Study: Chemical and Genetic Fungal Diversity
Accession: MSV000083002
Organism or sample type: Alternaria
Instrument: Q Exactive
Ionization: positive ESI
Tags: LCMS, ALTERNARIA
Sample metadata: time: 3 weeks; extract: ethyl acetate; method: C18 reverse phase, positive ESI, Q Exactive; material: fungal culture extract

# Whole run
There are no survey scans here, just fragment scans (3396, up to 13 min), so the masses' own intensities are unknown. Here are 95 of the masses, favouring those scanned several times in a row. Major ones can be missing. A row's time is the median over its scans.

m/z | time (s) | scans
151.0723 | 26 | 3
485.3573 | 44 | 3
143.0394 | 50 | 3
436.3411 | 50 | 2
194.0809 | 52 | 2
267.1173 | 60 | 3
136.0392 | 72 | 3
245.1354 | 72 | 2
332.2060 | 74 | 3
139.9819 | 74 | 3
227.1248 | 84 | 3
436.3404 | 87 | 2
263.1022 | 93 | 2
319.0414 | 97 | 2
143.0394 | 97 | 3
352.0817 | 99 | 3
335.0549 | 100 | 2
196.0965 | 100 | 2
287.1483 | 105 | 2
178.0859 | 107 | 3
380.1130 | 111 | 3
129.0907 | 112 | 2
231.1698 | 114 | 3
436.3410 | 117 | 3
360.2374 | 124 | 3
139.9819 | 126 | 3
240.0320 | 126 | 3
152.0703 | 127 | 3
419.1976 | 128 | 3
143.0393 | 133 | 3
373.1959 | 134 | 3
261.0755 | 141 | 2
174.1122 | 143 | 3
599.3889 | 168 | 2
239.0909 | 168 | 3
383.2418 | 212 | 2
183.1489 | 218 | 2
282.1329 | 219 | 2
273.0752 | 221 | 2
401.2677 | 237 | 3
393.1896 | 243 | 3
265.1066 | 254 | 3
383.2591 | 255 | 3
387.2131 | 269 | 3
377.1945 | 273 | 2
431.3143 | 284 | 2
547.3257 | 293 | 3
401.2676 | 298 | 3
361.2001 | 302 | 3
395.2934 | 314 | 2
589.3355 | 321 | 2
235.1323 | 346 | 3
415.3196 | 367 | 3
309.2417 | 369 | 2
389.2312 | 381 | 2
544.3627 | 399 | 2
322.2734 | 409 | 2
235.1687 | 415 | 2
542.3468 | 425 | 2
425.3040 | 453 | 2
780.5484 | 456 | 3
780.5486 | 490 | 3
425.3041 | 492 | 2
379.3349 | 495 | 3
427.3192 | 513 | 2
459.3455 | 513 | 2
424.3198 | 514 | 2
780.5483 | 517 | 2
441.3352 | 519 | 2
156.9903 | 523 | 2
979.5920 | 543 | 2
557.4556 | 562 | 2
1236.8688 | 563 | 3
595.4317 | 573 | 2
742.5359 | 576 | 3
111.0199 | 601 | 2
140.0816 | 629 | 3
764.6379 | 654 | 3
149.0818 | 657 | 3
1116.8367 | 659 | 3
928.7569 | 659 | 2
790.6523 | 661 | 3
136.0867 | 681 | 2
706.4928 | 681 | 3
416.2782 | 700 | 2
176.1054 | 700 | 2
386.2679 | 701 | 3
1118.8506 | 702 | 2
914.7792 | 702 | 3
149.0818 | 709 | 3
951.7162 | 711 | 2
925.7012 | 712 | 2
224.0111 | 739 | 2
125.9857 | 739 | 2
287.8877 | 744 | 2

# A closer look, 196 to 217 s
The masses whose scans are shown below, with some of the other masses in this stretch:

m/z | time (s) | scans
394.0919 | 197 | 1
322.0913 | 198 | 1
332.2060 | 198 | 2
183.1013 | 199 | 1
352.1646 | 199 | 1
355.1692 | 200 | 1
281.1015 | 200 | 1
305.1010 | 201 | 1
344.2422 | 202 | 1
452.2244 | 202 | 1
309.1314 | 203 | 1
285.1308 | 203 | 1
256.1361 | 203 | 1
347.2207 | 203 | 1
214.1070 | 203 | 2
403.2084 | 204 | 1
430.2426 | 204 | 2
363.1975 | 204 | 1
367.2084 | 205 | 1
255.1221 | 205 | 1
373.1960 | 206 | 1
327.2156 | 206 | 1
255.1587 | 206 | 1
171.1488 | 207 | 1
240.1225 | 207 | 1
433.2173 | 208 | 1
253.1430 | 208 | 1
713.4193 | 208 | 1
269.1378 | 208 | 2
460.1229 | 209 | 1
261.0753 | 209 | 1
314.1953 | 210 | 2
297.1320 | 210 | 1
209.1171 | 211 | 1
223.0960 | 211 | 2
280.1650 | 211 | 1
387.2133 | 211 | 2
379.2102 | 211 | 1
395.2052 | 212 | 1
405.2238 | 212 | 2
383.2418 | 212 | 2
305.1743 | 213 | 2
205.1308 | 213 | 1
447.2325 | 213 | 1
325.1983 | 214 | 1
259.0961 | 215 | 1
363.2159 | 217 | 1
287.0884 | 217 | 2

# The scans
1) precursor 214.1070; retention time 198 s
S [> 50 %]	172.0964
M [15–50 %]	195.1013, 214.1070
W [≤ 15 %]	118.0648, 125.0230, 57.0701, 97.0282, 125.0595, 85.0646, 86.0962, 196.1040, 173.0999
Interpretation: The ion is C10H16NO4+. Estimated probability 1.00.
Peak formulas, by exact mass: 57.0701 C4H9+ loss of C6H7NO4 | 85.0646 C5H9O+ loss of C5H7NO3 | 86.0962 C5H12N+ loss of C5H4O4 | 97.0282 C5H5O2+ loss of C5H11NO2 | 118.0648 C8H8N+ | 125.0230 C6H5O3+ loss of C4H11NO | 125.0595 C7H9O2+ loss of C3H7NO2 | 172.0964 C8H14NO3+ loss of C2H2O | 214.1070 precursor

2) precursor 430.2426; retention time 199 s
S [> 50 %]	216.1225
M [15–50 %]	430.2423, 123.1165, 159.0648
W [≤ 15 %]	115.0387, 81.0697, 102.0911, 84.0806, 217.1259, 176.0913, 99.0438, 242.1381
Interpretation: [M+H]+ of C21H35NO8, probably COC(=O)CCC(=O)OCCN1C(C)(C)CC(OC(=O)CCC(=O)OC)CC1(C)C. Estimated probability 0.78.
Peak formulas, by exact mass: 81.0697 C6H9+ | 84.0806 C5H10N+ tetrahydropyridinium (piperidine type) | 99.0438 C5H7O2+ | 102.0911 C5H12NO+ | 115.0387 C5H7O3+ | 123.1165 C9H15+ | 159.0648 C7H11O4+ | 176.0913 C7H14NO4+ | 216.1225 C10H18NO4+ | 242.1381 C12H20NO4+ loss of C9H16O4 | 430.2423 precursor
Chance of each structure for C21H35NO8 [M+H]+: COC(=O)CCC(=O)OCCN1C(C)(C)CC(OC(=O)CCC(=O)OC)CC1(C)C: 0.78 | none of these: 0.22

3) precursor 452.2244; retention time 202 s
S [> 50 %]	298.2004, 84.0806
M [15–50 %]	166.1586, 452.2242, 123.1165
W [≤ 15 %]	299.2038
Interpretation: Appears at about the same time as scan 2, and together they fit one molecule, C21H35NO8, as [M+H]+ there and [M+Na]+ here. [M+Na]+ of C21H35NO8; best candidate, uncertain: COC(=O)CCC(=O)OCCN1C(C)(C)CC(OC(=O)CCC(=O)OC)CC1(C)C. Estimated probability 0.52.
Peak formulas, by exact mass: 84.0806 C5H10N+ | 123.1165 C9H15+ | 166.1586 C11H20N+ | 298.2004 C16H28NO4+ loss of C5H7NaO4 | 452.2242 precursor
Chance of each structure for C21H35NO8 [M+Na]+: COC(=O)CCC(=O)OCCN1C(C)(C)CC(OC(=O)CCC(=O)OC)CC1(C)C: 0.52 | none of these: 0.48

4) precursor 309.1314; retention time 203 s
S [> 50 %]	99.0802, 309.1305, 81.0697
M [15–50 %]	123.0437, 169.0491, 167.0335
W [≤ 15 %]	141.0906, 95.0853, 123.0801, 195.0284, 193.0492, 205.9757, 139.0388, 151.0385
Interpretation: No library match. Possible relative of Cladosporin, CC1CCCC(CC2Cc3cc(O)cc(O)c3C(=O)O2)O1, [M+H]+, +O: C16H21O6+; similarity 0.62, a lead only. Candidate ion formulas, none certain: C16H21O6+, score 0.85. The first would be C16H20O6 as [M+H]+. If C16H21O6+: assigned ions: 195.0284 C9H7O5+, 193.0492 C10H9O4+, 169.0491 C8H9O4+, 167.0335 C8H7O4+, 151.0385 C8H7O3+, 141.0906 C8H13O2+, 139.0388 C7H7O3+, 123.0801 C8H11O+, 123.0437 C7H7O2+, 99.0802 C6H11O+, 95.0853 C7H11+, 81.0697 C6H9+.

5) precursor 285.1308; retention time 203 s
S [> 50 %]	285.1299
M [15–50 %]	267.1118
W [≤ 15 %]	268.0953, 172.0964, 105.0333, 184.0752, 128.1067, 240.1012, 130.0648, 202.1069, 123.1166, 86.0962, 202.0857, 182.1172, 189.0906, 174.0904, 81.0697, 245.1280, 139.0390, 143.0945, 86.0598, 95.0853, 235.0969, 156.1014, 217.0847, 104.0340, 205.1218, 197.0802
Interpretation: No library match. No confident formula. Small ions: 156.1014 C8H14NO2+, 130.0648 C9H8N+, 128.1067 C7H14NO+, 123.1166 C9H15+, 104.0340 C3H6NO3+, 95.0853 C7H11+, 86.0962 C5H12N+, 86.0598 C4H8NO+, 81.0697 C6H9+.

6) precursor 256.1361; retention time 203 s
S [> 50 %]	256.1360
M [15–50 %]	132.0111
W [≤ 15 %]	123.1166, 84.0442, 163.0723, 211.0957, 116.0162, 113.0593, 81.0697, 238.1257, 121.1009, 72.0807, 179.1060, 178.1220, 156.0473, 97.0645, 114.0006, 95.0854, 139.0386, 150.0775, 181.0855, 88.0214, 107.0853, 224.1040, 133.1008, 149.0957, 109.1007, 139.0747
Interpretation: Tentative composition C13H22NO2S+. Estimated probability 0.89.
Peak formulas, by exact mass: 72.0807 C4H10N+ loss of C9H12O2S | 81.0697 C6H9+ loss of C7H13NO2S | 84.0442 C4H6NO+ loss of C9H16OS | 88.0214 C3H6NS+ loss of C10H16O2 | 95.0854 C7H11+ loss of C6H11NO2S | 97.0645 C6H9O+ loss of C7H13NOS | 107.0853 C8H11+ loss of C5H11NO2S | 109.1007 C8H13+ loss of C5H9NO2S | 113.0593 C6H9O2+ loss of C7H13NS | 114.0006 C4H4NOS+ loss of C9H18O | 116.0162 C4H6NOS+ loss of C9H16O | 123.1166 C9H15+ loss of C4H7NO2S | 132.0111 C4H6NO2S+ loss of C9H16 | 139.0747 C8H11O2+ loss of C5H11NS | 149.0957 C10H13O+ loss of C3H9NOS | 156.0473 C7H10NOS+ loss of C6H12O | 178.1220 C11H16NO+ loss of C2H6OS | 179.1060 C11H15O2+ loss of C2H7NS | 238.1257 C13H20NOS+ loss of H2O | 256.1360 precursor
Chance of each structure for C13H21NO2S [M+H]+: CC1(C)CCC(CN2C(=O)CC(S)C2=O)CC1: 0.13 | none of these: 0.87

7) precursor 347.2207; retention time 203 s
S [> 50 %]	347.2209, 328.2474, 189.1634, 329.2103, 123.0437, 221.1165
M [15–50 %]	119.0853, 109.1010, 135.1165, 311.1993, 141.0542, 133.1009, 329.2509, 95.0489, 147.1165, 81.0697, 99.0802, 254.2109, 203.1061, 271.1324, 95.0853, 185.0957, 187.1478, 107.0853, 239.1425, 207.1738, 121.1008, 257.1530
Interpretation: C21H31O4+; most likely C21H30O4 as [M+H]+. No structure assigned. Estimated probability 0.92.
Peak formulas, by exact mass: 81.0697 C6H9+ | 95.0489 C6H7O+ | 95.0853 C7H11+ | 99.0802 C6H11O+ | 107.0853 C8H11+ | 109.1010 C8H13+ | 119.0853 C9H11+ | 123.0437 C7H7O2+ | 135.1165 C10H15+ | 141.0542 C7H9O3+ | 147.1165 C11H15+ | 185.0957 C13H13O+ loss of C8H18O3 | 187.1478 C14H19+ loss of C7H12O4 | 189.1634 C14H21+ loss of C7H10O4 | 203.1061 C13H15O2+ loss of C8H16O2 | 207.1738 C14H23O+ loss of C7H8O3 | 221.1165 C13H17O3+ loss of C8H14O | 257.1530 C17H21O2+ loss of C4H10O2 | 311.1993 C21H27O2+ loss of 2 H2O | 329.2103 C21H29O3+ loss of H2O | 347.2209 precursor

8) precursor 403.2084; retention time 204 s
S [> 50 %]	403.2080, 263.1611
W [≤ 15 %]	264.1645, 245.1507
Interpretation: C21H32NaO6+; most likely C21H32O6 as [M+Na]+. No structure assigned. Estimated probability 0.98.
Peak formulas, by exact mass: 245.1507 C14H22NaO2+ loss of C7H10O4 | 263.1611 C14H24NaO3+ loss of C7H8O3 | 403.2080 precursor

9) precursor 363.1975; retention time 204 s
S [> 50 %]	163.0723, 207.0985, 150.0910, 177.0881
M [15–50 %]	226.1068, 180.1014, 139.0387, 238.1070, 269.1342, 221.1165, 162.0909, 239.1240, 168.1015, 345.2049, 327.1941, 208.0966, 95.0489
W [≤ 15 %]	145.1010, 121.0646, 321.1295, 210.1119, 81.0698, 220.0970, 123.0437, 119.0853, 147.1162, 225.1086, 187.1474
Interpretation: C13H27N6O6+; most likely C13H26N6O6 as [M+H]+. No structure assigned. A better scan would help confirm this. Estimated probability 0.80.
Peak formulas, by exact mass: 81.0698 C6H9+ | 95.0489 C6H7O+ | 119.0853 C9H11+ | 121.0646 C8H9O+ | 123.0437 C7H7O2+ | 139.0387 C7H7O3+ | 150.0910 C9H12NO+ | 162.0909 C10H12NO+ | 163.0723 C6H7N6+ | 168.1015 C9H14NO2+ loss of C4H13N5O4 | 177.0881 C7H9N6+ | 180.1014 C10H14NO2+ loss of C3H13N5O4 | 225.1086 C7H17N2O6+ loss of C6H10N4 | 239.1240 C8H19N2O6+ loss of C5H8N4 | 269.1342 C10H17N6O3+

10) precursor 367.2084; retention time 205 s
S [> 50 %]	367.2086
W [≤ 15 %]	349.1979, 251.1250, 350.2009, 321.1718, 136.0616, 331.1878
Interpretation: C18H32NaO6+; most likely C18H32O6 as [M+Na]+. No structure assigned. Estimated probability 0.86.
Peak formulas, by exact mass: 251.1250 C12H20NaO4+ loss of C6H12O2 | 349.1979 C18H30NaO5+ loss of H2O | 367.2086 precursor
Chance of each structure for C18H32O6 [M+Na]+: delta14-9-PhytoF, CCC(O)C=CC(O)C1CC(O)C(CCCCCCCC(=O)O)O1: 0.09 | delta10-13-PhytoF, CCC1OC(C(O)C=CC(O)CCCCCCCC(=O)O)CC1O: 0.05 | FA 18:2+4O, CCC(O)C1CC(O)C(C=CC(O)CCCCCCCC(=O)O)O1: 0.04 | delta14-10-PhytoF, CCC(O)C=CC1OC(C(O)CCCCCCCC(=O)O)CC1O: 0.03 | none of these: 0.79

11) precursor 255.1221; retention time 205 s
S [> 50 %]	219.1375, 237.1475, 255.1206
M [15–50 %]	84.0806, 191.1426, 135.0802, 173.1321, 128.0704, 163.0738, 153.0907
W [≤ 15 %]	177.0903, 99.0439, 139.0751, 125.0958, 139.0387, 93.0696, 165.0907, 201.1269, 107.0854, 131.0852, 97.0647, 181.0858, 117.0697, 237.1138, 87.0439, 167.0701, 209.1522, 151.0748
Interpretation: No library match. No confident formula. Neutral losses: C6H10O5 to 93.0696. Small ions: 167.0701 C9H11O3+, 139.0387 C7H7O3+, 135.0802 C9H11O+, 131.0852 C10H11+, 125.0958 C8H13O+, 117.0697 C9H9+, 107.0854 C8H11+, 99.0439 C5H7O2+, 97.0647 C6H9O+, 93.0696 C7H9+, 87.0439 C4H7O2+, 84.0806 C5H10N+.

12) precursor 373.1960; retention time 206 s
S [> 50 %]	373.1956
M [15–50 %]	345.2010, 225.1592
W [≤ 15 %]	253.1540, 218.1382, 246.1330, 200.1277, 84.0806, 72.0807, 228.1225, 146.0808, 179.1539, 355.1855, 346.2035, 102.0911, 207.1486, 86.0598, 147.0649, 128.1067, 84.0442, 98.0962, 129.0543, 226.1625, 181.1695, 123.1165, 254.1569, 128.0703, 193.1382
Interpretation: C17H29N2O7+; most likely C17H28N2O7 as [M+H]+. No structure assigned. Estimated probability 0.84.
Peak formulas, by exact mass: 72.0807 C4H10N+ | 84.0442 C4H6NO+ | 84.0806 C5H10N+ | 86.0598 C4H8NO+ | 98.0962 C6H12N+ | 102.0911 C5H12NO+ | 123.1165 C9H15+ | 128.0703 C6H10NO2+ | 128.1067 C7H14NO+ | 129.0543 C6H9O3+ | 146.0808 C6H12NO3+ | 147.0649 C6H11O4+ | 179.1539 C11H19N2+ loss of C6H10O7 | 181.1695 C11H21N2+ loss of C6H8O7 | 200.1277 C10H18NO3+ loss of C7H11NO4 | 207.1486 C12H19N2O+ loss of C5H10O6 | 218.1382 C10H20NO4+ loss of C7H9NO3 | 225.1592 C12H21N2O2+ loss of C5H8O5 | 228.1225 C11H18NO4+ loss of C6H11NO3 | 246.1330 C11H20NO5+ loss of C6H9NO2 | 253.1540 C13H21N2O3+ loss of C4H8O4 | 345.2010 C16H29N2O6+ loss of CO | 355.1855 C17H27N2O6+ loss of H2O | 373.1956 precursor

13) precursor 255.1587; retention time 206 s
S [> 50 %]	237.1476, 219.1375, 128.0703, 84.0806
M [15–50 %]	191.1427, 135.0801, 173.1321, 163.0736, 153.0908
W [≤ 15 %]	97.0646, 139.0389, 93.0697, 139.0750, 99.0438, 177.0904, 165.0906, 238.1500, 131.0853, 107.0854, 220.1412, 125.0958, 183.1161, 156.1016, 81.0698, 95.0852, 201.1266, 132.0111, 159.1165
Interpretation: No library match. No confident formula. Neutral losses: H2O to 237.1476, 2 H2O to 219.1375, CH2O2 + H2O to 191.1427. Small ions: 153.0908 C9H13O2+, 139.0389 C7H7O3+, 135.0801 C9H11O+, 125.0958 C8H13O+, 107.0854 C8H11+, 99.0438 C5H7O2+, 97.0646 C6H9O+, 95.0852 C7H11+, 93.0697 C7H9+, 84.0806 C5H10N+, 81.0698 C6H9+.

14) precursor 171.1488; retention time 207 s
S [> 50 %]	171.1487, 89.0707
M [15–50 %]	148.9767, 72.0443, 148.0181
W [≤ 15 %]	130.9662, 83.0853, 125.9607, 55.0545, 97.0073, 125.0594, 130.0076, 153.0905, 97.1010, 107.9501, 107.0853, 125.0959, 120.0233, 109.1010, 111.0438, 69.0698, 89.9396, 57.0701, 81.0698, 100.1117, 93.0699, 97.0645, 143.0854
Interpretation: Tentatively 3-Cyclohexyl-1,1-dimethylurea, CN(C)C(=O)NC1CCCCC1 or a related isomer (C9H18N2O, [M+H]+). Estimated probability 0.57.
Peak formulas, by exact mass: 55.0545 C4H7+ loss of C5H12N2O | 57.0701 C4H9+ loss of C5H10N2O | 69.0698 C5H9+ loss of C4H10N2O | 72.0443 C3H6NO+ loss of C6H13N | 81.0698 C6H9+ loss of C3H10N2O | 83.0853 C6H11+ loss of C3H8N2O | 89.0707 C3H9N2O+ loss of C6H10 | 93.0699 C7H9+ | 97.0645 C6H9O+ loss of C3H10N2 | 97.1010 C7H13+ loss of C2H6N2O | 100.1117 C6H14N+ loss of C3H5NO | 107.0853 C8H11+ | 109.1010 C8H13+ loss of CH6N2O | 125.0959 C8H13O+ loss of CH6N2 | 171.1487 precursor
Chance of each structure for C9H18N2O [M+H]+: 3-Cyclohexyl-1,1-dimethylurea, CN(C)C(=O)NC1CCCCC1: 0.48 | none of these: 0.52

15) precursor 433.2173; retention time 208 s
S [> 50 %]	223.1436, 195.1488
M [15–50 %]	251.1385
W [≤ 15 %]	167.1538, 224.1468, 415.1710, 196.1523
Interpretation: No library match. Candidate ion formulas, none certain: C20H37N2O4S2+, score 0.12. Small ions: 167.1538 C10H19N2+.

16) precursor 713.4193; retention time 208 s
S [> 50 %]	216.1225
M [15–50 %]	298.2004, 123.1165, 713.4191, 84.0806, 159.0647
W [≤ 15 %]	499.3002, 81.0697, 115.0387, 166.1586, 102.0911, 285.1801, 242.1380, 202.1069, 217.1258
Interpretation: Tentative composition C36H61N2O12+. Estimated probability 0.67.
Peak formulas, by exact mass: 81.0697 C6H9+ | 84.0806 C5H10N+ | 102.0911 C5H12NO+ | 115.0387 C5H7O3+ | 123.1165 C9H15+ | 159.0647 C7H11O4+ | 166.1586 C11H20N+ | 202.1069 C9H16NO4+ | 216.1225 C10H18NO4+ | 242.1380 C12H20NO4+ | 285.1801 C14H25N2O4+ | 298.2004 C16H28NO4+ | 499.3002 C25H43N2O8+ | 713.4191 precursor

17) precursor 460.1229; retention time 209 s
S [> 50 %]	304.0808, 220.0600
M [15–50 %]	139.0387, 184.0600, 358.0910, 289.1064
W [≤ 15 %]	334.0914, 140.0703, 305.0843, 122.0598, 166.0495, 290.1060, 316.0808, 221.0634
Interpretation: Tentative composition C22H22NO10+. Estimated probability 0.68.
Peak formulas, by exact mass: 122.0598 C7H8NO+ | 139.0387 C7H7O3+ | 140.0703 C7H10NO2+ | 166.0495 C8H8NO3+ | 184.0600 C8H10NO4+ | 220.0600 C11H10NO4+ | 289.1064 C16H17O5+ loss of C6H5NO5 | 304.0808 C15H14NO6+ loss of C7H8O4 | 316.0808 C16H14NO6+ loss of C6H8O4 | 334.0914 C16H16NO7+ loss of C6H6O3 | 358.0910 C18H16NO7+ loss of C4H6O3

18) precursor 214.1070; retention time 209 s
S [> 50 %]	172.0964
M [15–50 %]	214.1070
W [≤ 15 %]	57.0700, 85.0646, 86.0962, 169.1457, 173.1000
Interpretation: The ion is C10H16NO4+. Estimated probability 1.00.
Peak formulas, by exact mass: 57.0700 C4H9+ loss of C6H7NO4 | 85.0646 C5H9O+ loss of C5H7NO3 | 86.0962 C5H12N+ loss of C5H4O4 | 172.0964 C8H14NO3+ loss of C2H2O | 214.1070 precursor

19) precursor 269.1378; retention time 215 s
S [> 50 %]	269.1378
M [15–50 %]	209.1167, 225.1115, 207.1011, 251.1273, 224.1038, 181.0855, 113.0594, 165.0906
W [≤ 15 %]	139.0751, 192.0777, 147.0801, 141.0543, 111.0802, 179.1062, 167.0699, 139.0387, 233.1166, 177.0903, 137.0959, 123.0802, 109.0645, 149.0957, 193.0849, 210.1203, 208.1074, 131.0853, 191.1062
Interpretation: The ion is C14H21O5+. Estimated probability 1.00.
Peak formulas, by exact mass: 109.0645 C7H9O+ loss of C7H12O4 | 111.0802 C7H11O+ loss of C7H10O4 | 113.0594 C6H9O2+ loss of C8H12O3 | 123.0802 C8H11O+ loss of C6H10O4 | 131.0853 C10H11+ loss of C4H10O5 | 137.0959 C9H13O+ loss of C5H8O4 | 139.0387 C7H7O3+ loss of C7H14O2 | 139.0751 C8H11O2+ loss of C6H10O3 | 141.0543 C7H9O3+ loss of C7H12O2 | 147.0801 C10H11O+ loss of C4H10O4 | 149.0957 C10H13O+ loss of C4H8O4 | 165.0906 C10H13O2+ loss of C4H8O3 | 167.0699 C9H11O3+ loss of C5H10O2 | 177.0903 C11H13O2+ loss of C3H8O3 | 179.1062 C11H15O2+ loss of C3H6O3 | 181.0855 C10H13O3+ loss of C4H8O2 | 191.1062 C12H15O2+ loss of C2H6O3 | 192.0777 C11H12O3+• | 193.0849 C11H13O3+ loss of C3H8O2 | 207.1011 C12H15O3+ loss of C2H6O2 | 209.1167 C12H17O3+ loss of C2H4O2 | 224.1038 C12H16O4+• | 225.1115 C12H17O4+ loss of C2H4O | 233.1166 C14H17O3+ loss of 2 H2O | 251.1273 C14H19O4+ loss of H2O | 269.1378 precursor

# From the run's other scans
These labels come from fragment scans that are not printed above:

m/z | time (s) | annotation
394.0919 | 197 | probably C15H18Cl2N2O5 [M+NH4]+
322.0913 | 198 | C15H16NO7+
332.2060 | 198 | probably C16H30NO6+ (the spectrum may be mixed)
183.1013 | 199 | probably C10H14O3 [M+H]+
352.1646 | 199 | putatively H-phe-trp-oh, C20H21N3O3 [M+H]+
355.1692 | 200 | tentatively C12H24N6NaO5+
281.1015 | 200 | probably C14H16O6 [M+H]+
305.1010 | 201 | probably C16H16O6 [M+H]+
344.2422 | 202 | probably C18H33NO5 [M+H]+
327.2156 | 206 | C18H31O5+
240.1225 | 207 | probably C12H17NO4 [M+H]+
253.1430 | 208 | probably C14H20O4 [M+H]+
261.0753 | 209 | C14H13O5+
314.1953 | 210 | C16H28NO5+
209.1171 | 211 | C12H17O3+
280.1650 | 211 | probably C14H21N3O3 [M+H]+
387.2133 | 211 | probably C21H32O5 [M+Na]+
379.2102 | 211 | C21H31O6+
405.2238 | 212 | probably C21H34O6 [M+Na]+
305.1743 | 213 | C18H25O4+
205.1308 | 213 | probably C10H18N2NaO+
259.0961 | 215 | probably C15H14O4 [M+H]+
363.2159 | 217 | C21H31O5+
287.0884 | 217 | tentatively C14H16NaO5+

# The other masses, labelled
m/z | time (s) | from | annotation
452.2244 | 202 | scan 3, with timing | probably [M+Na]+ of the molecule that gives 430.2426 (C21H35NO8), usually a lab contaminant
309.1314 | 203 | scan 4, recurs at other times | no label (perhaps background, or a peak's tail)
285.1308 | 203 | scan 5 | no label
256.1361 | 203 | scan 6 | tentatively C13H22NO2S+
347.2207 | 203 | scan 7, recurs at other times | probably C21H30O4 [M+H]+ (perhaps background, or a peak's tail)
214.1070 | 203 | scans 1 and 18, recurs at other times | C10H16NO4+ (perhaps background, or a peak's tail)
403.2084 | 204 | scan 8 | probably C21H32O6 [M+Na]+
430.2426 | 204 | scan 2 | likely COC(=O)CCC(=O)OCCN1C(C)(C)CC(OC(=O)CCC(=O)OC)CC1(C)C, C21H35NO8 [M+H]+, usually a lab contaminant
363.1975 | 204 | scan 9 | probably C13H26N6O6 [M+H]+
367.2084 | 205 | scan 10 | probably C18H32O6 [M+Na]+
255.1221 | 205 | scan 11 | no label
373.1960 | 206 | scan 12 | probably C17H28N2O7 [M+H]+
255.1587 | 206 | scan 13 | no label
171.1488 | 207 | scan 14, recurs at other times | tentatively 3-Cyclohexyl-1,1-dimethylurea or an isomer, C9H18N2O [M+H]+ (perhaps background, or a peak's tail)
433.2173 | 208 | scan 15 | no label
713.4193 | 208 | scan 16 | tentatively C36H61N2O12+
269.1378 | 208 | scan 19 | C14H21O5+
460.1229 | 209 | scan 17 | tentatively C22H22NO10+
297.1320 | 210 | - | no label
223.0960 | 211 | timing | probably [M+H-NH3]+ of the molecule that gives 240.1225 (C12H17NO4)
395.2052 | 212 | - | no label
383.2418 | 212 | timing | probably [M+H]+ of the molecule that gives 405.2238 (C21H34O6)
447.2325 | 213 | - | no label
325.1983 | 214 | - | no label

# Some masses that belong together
- At 204 s, 2 masses probably come from one molecule, likely COC(=O)CCC(=O)OCCN1C(C)(C)CC(OC(=O)CCC(=O)OC)CC1(C)C (C21H35NO8), usually a lab contaminant: 430.2426 [M+H]+ and 452.2244 [M+Na]+.
- At 207 s, 2 masses probably come from one molecule, C12H17NO4: 240.1225 [M+H]+ and 223.0960 [M+H-NH3]+.
- At 212 s, 2 masses probably come from one molecule, C21H34O6: 405.2238 [M+Na]+ and 383.2418 [M+H]+.